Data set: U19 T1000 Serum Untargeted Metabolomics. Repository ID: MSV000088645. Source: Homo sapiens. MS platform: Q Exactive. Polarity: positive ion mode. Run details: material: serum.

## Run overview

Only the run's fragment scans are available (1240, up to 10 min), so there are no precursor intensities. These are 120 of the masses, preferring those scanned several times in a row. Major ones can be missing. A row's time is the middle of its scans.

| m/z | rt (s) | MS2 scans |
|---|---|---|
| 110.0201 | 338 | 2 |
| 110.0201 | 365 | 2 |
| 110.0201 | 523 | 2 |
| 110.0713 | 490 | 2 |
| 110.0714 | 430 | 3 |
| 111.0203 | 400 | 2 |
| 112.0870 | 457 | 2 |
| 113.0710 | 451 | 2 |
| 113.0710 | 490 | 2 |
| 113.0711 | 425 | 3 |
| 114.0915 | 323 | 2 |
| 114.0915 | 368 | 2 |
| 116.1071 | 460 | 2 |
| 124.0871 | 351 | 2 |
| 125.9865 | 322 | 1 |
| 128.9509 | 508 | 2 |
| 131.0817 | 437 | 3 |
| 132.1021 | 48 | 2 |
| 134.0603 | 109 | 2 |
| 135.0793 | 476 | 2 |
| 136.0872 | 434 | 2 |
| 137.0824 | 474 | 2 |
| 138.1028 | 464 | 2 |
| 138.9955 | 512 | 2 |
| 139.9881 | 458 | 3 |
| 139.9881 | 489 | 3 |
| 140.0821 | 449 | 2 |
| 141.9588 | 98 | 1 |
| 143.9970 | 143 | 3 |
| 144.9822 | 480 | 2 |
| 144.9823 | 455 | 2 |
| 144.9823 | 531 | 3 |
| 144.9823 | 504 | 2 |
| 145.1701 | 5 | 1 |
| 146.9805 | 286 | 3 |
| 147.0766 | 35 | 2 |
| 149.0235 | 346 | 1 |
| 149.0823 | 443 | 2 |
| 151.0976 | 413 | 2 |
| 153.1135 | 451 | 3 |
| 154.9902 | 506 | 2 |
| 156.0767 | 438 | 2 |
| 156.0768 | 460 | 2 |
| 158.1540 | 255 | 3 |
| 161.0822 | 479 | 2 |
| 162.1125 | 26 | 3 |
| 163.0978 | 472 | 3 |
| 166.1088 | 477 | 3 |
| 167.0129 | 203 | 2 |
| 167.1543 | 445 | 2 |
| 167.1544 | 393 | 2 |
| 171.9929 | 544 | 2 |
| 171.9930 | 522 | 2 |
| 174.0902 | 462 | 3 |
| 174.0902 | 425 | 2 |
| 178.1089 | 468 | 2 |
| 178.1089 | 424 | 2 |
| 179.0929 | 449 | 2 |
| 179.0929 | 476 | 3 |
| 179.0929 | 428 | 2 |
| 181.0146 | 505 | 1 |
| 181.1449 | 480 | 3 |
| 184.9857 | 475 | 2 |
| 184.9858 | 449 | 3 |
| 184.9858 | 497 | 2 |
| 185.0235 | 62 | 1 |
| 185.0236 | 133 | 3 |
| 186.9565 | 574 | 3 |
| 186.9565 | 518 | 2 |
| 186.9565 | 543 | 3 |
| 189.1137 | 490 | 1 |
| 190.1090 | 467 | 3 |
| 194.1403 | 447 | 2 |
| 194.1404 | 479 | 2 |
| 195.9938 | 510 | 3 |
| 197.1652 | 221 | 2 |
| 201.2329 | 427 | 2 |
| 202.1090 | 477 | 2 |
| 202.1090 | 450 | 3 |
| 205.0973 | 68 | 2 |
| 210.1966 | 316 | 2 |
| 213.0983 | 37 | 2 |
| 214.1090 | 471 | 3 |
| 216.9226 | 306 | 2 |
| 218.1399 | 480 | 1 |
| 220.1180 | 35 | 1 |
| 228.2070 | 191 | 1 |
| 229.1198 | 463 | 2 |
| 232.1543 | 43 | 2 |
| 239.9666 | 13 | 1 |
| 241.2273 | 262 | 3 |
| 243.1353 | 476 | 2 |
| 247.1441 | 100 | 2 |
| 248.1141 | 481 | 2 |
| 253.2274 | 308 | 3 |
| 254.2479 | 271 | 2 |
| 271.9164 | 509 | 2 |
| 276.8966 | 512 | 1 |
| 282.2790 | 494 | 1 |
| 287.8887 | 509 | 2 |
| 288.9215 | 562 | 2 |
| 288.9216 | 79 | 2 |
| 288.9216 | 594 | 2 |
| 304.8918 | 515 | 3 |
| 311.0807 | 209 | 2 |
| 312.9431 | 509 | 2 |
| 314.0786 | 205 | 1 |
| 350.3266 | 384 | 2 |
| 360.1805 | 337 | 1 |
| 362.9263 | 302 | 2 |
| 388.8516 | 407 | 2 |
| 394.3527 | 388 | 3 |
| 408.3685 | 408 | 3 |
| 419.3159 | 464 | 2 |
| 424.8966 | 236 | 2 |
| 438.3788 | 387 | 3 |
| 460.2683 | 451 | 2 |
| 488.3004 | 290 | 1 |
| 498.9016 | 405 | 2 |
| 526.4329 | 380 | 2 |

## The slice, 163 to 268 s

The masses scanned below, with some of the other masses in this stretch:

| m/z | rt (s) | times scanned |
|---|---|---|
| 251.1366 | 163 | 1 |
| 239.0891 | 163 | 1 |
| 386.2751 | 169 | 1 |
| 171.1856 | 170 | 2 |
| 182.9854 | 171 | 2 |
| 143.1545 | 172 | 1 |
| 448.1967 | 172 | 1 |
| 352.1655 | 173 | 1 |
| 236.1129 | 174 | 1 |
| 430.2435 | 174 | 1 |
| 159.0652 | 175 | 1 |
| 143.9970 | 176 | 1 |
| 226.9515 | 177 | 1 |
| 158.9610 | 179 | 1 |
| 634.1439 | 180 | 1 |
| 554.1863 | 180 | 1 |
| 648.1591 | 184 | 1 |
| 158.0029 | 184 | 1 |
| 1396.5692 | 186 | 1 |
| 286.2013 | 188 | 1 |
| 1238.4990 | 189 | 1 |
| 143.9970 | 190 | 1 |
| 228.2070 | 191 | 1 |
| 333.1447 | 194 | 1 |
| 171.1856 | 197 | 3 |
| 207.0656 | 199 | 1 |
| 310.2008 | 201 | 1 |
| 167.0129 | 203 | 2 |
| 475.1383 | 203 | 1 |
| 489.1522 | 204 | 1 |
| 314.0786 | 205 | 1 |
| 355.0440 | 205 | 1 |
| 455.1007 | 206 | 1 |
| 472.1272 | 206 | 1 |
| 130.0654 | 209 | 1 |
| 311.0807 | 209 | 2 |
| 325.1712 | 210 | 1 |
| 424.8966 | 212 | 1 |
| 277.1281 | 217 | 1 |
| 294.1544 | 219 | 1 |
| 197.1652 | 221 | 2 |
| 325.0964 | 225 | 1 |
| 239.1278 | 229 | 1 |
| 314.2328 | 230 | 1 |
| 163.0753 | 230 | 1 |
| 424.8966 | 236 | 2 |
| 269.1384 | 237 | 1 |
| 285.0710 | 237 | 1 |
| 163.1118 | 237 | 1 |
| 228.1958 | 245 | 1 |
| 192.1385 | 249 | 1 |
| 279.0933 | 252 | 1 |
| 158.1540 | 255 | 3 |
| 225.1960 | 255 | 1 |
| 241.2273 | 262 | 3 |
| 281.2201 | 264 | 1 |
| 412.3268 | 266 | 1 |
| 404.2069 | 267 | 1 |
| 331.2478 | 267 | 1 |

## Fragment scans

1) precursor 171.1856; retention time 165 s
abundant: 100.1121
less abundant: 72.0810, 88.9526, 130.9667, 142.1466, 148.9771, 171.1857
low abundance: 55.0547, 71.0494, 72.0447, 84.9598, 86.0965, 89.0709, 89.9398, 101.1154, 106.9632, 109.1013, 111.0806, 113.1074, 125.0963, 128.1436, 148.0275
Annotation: Ion C10H23N2+, likely [M+H]+ of C10H22N2; structure open.
Assigned peaks: 72.0810 C4H10N+ (C6H13N lost); 86.0965 C5H12N+ (C5H11N lost); 100.1121 C6H14N+ (C4H9N lost); 113.1074 C6H13N2+ (C4H10 lost); 171.1857 C10H23N2+ precursor

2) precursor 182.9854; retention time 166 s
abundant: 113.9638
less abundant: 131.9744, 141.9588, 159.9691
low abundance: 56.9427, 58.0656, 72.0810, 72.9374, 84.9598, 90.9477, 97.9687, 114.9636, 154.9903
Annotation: Reads as inorganic or metal-containing ion.

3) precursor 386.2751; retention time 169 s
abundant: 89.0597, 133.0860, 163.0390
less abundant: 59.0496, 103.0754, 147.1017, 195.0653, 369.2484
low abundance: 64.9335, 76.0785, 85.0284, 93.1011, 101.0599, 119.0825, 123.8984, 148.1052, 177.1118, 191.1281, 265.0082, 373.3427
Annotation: Ion C17H40NO8+, likely [M+NH4]+ of C17H36O8; structure open.
Assigned peaks: 59.0496 C3H7O+; 85.0284 C4H5O2+; 89.0597 C4H9O2+; 101.0599 C5H9O2+; 103.0754 C5H11O2+; 133.0860 C6H13O3+; 147.1017 C7H15O3+; 177.1118 C8H17O4+; 191.1281 C9H19O4+; 369.2484 C17H37O8+ (NH3 lost)

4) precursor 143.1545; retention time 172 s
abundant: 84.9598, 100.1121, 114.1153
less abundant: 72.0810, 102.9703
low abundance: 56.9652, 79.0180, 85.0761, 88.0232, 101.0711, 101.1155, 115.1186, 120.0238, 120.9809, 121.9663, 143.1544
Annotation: Ion C8H19N2+, likely [M+H]+ of C8H18N2; structure open. Much of the strong signal is not assigned to this ion.

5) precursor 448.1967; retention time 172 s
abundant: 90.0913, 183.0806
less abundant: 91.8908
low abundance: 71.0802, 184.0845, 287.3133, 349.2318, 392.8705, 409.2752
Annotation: Ion C23H30NO8+, likely [M+H]+ of C23H29NO8; structure open. A better scan would help confirm this.
Assigned peaks: 90.0913 C4H12NO+; 183.0806 C13H11O+

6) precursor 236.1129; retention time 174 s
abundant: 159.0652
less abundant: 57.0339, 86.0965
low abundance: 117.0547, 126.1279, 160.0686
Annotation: [M+NH4]+ of C9H14O6, probably triacetin, CC(=O)OCC(COC(C)=O)OC(C)=O.
Assigned peaks: 57.0339 C3H5O+; 159.0652 C7H11O4+ (C2H7NO2 lost)
Chance of each structure for C9H14O6 [M+NH4]+: triacetin, CC(=O)OCC(COC(C)=O)OC(C)=O, p=82%; not listed, p=18%

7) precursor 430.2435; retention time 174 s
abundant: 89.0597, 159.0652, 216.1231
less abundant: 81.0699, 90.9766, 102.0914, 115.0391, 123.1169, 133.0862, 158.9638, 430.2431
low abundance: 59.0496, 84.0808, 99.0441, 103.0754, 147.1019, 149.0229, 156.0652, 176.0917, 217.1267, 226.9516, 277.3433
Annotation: Tentatively COC(=O)CCC(=O)OCCN1C(C)(C)CC(OC(=O)CCC(=O)OC)CC1(C)C (C21H35NO8, [M+H]+).
Assigned peaks: 59.0496 C3H7O+; 81.0699 C6H9+; 84.0808 C5H10N+; 89.0597 C4H9O2+; 99.0441 C5H7O2+; 102.0914 C5H12NO+; 103.0754 C5H11O2+; 115.0391 C5H7O3+; 123.1169 C9H15+; 133.0862 C6H13O3+; 159.0652 C7H11O4+; 176.0917 C7H14NO4+; 216.1231 C10H18NO4+; 430.2431 C21H36NO8+ precursor
Chance of each structure for C21H35NO8 [M+H]+: COC(=O)CCC(=O)OCCN1C(C)(C)CC(OC(=O)CCC(=O)OC)CC1(C)C, p=66%; not listed, p=34%

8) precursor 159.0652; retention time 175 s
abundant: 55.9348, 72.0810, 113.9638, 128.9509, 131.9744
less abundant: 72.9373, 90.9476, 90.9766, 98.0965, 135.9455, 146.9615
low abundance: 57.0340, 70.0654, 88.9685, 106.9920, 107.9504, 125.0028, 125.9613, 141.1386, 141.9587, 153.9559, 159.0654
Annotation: Ion formula C7H11O4+; adduct and structure open. A better scan would help confirm this. Much of the strong signal is not assigned to this ion.

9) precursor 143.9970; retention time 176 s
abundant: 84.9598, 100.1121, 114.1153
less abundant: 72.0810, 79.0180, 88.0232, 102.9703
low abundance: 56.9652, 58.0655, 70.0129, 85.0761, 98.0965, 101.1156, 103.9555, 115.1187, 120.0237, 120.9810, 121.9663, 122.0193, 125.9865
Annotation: Small ions: 79.0180 C5H3O+. No confident formula. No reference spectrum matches.

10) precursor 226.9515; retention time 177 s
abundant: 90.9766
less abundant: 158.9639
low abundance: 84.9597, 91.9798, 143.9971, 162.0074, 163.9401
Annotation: Reads as salt cluster ion.

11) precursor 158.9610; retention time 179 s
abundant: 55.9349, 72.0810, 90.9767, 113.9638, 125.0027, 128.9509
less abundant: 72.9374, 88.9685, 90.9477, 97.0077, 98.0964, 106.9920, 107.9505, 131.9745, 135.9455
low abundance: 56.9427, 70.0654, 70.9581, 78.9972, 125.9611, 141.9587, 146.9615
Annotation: Reads as inorganic or metal-containing ion.

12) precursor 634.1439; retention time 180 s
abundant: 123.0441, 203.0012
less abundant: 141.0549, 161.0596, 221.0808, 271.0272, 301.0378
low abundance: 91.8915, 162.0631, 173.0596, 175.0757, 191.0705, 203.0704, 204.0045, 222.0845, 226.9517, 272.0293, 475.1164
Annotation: Best ion formula, uncertain: C25H32NO16S+.
Assigned peaks: 123.0441 C7H7O2+; 141.0549 C7H9O3+; 161.0596 C10H9O2+; 175.0757 C11H11O2+; 191.0705 C11H11O3+; 203.0012 C7H7O5S+; 203.0704 C12H11O3+; 221.0808 C12H13O4+; 271.0272 C11H11O6S+; 301.0378 C12H13O7S+

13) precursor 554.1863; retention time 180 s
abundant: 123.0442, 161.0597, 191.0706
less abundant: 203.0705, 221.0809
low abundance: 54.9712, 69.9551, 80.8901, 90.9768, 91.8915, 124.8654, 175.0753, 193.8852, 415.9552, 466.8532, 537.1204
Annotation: Tentative formulas, best first: C25H32NO13+ 0.62. If right, neutral C25H28O13, [M+NH4]+. If C25H32NO13+: assigned ions: 221.0809 C12H13O4+, 203.0705 C12H11O3+, 191.0706 C11H11O3+, 175.0753 C11H11O2+, 161.0597 C10H9O2+, 123.0442 C7H7O2+. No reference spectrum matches.

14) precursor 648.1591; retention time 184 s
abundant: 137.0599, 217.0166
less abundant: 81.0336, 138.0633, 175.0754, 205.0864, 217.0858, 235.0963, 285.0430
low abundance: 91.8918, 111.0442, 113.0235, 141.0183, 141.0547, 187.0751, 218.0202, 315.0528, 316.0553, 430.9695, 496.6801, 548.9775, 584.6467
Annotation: Ion C26H34NO16S+, likely [M+NH4]+ of C26H30O16S; structure open.
Assigned peaks: 81.0336 C5H5O+; 111.0442 C6H7O2+; 137.0599 C8H9O2+; 141.0183 C6H5O4+; 175.0754 C11H11O2+; 205.0864 C12H13O3+; 217.0166 C8H9O5S+; 217.0858 C13H13O3+; 235.0963 C13H15O4+; 285.0430 C12H13O6S+

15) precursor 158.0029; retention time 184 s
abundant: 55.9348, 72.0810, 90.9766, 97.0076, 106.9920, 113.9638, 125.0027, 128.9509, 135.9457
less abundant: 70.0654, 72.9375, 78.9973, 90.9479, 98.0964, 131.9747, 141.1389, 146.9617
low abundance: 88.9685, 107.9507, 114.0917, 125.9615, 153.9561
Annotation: No confident formula. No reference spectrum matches.

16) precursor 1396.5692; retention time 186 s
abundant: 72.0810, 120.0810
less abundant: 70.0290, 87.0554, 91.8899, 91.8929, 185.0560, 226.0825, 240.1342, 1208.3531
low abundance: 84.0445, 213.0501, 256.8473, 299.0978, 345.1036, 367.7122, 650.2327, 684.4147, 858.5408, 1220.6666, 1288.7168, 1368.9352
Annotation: Small ions: 120.0810 C8H10N+, 87.0554 C3H7N2O+, 84.0445 C4H6NO+, 72.0810 C4H10N+, 70.0290 C3H4NO+. No confident formula. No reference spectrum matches.

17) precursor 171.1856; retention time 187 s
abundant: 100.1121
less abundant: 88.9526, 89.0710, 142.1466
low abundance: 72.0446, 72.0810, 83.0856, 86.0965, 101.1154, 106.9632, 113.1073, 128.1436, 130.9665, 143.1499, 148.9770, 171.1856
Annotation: Ion C10H23N2+, likely [M+H]+ of C10H22N2; structure open.
Assigned peaks: 72.0810 C4H10N+ (C6H13N lost); 86.0965 C5H12N+ (C5H11N lost); 100.1121 C6H14N+ (C4H9N lost); 113.1073 C6H13N2+ (C4H10 lost); 171.1856 C10H23N2+ precursor
Chance of each structure for C10H22N2 [M+H]+: N,N,N',N'-tetraethylethene-1,2-diamine, CCN(C=CN(CC)CC)CC, p=17%; not listed, p=83%

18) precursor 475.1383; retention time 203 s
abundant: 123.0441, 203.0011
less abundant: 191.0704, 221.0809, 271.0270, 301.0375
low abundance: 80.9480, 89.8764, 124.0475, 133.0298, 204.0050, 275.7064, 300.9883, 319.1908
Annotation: Small ions: 123.0441 C7H7O2+. Tentative formulas, best first: C19H27N2O10S+ 0.26. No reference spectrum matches.

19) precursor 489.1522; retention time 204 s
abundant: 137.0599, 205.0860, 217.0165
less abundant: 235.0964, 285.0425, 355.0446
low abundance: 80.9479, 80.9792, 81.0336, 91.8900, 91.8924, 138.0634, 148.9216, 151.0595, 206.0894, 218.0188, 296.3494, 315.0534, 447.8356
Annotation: Small ions: 137.0599 C8H9O2+, 81.0336 C5H5O+. No confident formula. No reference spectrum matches.

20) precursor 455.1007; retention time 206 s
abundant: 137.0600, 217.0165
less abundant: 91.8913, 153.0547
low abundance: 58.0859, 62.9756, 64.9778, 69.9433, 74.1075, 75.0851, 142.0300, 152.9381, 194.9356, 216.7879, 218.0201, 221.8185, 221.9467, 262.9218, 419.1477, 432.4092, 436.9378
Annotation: Best ion formula, uncertain: C20H23O10S+.
Assigned peaks: 137.0600 C8H9O2+; 153.0547 C8H9O3+; 217.0165 C8H9O5S+

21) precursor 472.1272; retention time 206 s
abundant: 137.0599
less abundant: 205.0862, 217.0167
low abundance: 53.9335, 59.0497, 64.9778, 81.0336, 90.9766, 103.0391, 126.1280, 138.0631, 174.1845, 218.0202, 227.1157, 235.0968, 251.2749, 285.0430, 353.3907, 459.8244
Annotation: Best ion formula, uncertain: C20H26NO10S+.
Assigned peaks: 59.0497 C3H7O+; 81.0336 C5H5O+; 137.0599 C8H9O2+; 205.0862 C12H13O3+; 217.0167 C8H9O5S+; 285.0430 C12H13O6S+

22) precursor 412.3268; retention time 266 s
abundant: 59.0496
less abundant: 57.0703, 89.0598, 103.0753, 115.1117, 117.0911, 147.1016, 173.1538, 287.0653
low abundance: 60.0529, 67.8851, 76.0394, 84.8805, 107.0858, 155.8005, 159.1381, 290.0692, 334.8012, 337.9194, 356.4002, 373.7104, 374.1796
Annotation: Ion C20H46NO7+, likely [M+NH4]+ of C20H42O7; structure open. A better scan would help confirm this.
Assigned peaks: 57.0703 C4H9+; 59.0496 C3H7O+; 89.0598 C4H9O2+; 103.0753 C5H11O2+; 107.0858 C8H11+; 115.1117 C7H15O+; 117.0911 C6H13O2+; 147.1016 C7H15O3+; 159.1381 C9H19O2+; 173.1538 C10H21O2+

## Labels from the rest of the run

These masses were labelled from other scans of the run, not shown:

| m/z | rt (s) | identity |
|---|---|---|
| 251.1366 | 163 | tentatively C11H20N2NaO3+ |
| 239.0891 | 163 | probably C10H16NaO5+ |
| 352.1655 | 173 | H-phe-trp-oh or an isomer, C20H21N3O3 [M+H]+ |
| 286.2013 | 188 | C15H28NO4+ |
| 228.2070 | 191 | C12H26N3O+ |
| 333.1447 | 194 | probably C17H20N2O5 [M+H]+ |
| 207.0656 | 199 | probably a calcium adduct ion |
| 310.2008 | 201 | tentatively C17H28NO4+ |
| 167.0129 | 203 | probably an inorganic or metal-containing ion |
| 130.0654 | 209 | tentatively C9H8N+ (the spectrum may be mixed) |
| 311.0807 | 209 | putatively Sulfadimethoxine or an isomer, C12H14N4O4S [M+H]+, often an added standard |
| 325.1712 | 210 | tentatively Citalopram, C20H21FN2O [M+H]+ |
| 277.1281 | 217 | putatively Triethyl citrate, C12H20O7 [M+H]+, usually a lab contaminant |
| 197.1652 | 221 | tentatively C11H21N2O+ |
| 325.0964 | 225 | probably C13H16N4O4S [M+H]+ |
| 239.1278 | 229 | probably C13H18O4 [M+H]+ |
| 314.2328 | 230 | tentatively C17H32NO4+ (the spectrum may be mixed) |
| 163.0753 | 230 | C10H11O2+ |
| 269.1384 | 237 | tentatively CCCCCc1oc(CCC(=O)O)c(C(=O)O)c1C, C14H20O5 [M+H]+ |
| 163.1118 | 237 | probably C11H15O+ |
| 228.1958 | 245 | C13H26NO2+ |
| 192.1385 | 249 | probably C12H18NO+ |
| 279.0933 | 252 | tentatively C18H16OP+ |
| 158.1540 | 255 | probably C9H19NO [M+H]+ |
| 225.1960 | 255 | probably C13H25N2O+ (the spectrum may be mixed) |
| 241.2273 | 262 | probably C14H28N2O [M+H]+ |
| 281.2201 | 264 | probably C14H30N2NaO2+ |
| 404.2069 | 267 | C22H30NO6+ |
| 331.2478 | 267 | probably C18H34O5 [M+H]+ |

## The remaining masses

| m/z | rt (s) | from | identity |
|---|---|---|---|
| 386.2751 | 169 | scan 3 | probably C17H36O8 [M+NH4]+ |
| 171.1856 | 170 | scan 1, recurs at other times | probably C10H22N2 [M+H]+ (perhaps background, or a peak's tail) |
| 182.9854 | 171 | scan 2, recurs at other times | probably an inorganic or metal-containing ion (perhaps background, or a peak's tail) |
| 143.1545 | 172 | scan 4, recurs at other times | probably C8H18N2 [M+H]+ (the spectrum may be mixed) (perhaps background, or a peak's tail) |
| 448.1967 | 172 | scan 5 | probably C23H29NO8 [M+H]+ |
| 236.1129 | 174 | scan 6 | likely triacetin, C9H14O6 [M+NH4]+ |
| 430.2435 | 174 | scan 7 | tentatively COC(=O)CCC(=O)OCCN1C(C)(C)CC(OC(=O)CCC(=O)OC)CC1(C)C, C21H35NO8 [M+H]+, usually a lab contaminant |
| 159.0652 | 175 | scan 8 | probably C7H11O4+ (the spectrum may be mixed) |
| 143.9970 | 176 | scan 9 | unknown |
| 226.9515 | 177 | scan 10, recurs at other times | probably a salt cluster ion (perhaps background, or a peak's tail) |
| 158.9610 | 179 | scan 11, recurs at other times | probably an inorganic or metal-containing ion (perhaps background, or a peak's tail) |
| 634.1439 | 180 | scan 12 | tentatively C25H32NO16S+ |
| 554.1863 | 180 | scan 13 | unknown |
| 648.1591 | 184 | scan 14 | probably C26H30O16S [M+NH4]+ |
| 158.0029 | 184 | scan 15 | unknown |
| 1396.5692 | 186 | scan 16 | unknown |
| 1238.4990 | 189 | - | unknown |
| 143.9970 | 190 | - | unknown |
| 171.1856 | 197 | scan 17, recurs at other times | probably C10H22N2 [M+H]+ (perhaps background, or a peak's tail) |
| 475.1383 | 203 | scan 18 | unknown |
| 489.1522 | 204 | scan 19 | unknown |
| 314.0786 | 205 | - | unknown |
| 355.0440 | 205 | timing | probably [M+2Na-H]+ of the molecule that gives 311.0807 (putatively Sulfadimethoxine or an isomer), often an added standard |
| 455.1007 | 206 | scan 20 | tentatively C20H23O10S+ |
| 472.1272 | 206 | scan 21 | tentatively C20H26NO10S+ |
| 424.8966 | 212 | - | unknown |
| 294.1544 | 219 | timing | probably [M+NH4]+ of the molecule that gives 277.1281 (putatively Triethyl citrate), usually a lab contaminant |
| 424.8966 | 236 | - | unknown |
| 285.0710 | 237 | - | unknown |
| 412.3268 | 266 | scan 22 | probably C20H42O7 [M+NH4]+ |

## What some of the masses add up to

- At 209 s, 2 masses probably come from one molecule, putatively Sulfadimethoxine or an isomer (C12H14N4O4S), often an added standard: 311.0807 [M+H]+ and 355.0440 [M+2Na-H]+.
- At 217 s, 2 masses probably come from one molecule, putatively Triethyl citrate (C12H20O7), usually a lab contaminant: 277.1281 [M+H]+ and 294.1544 [M+NH4]+.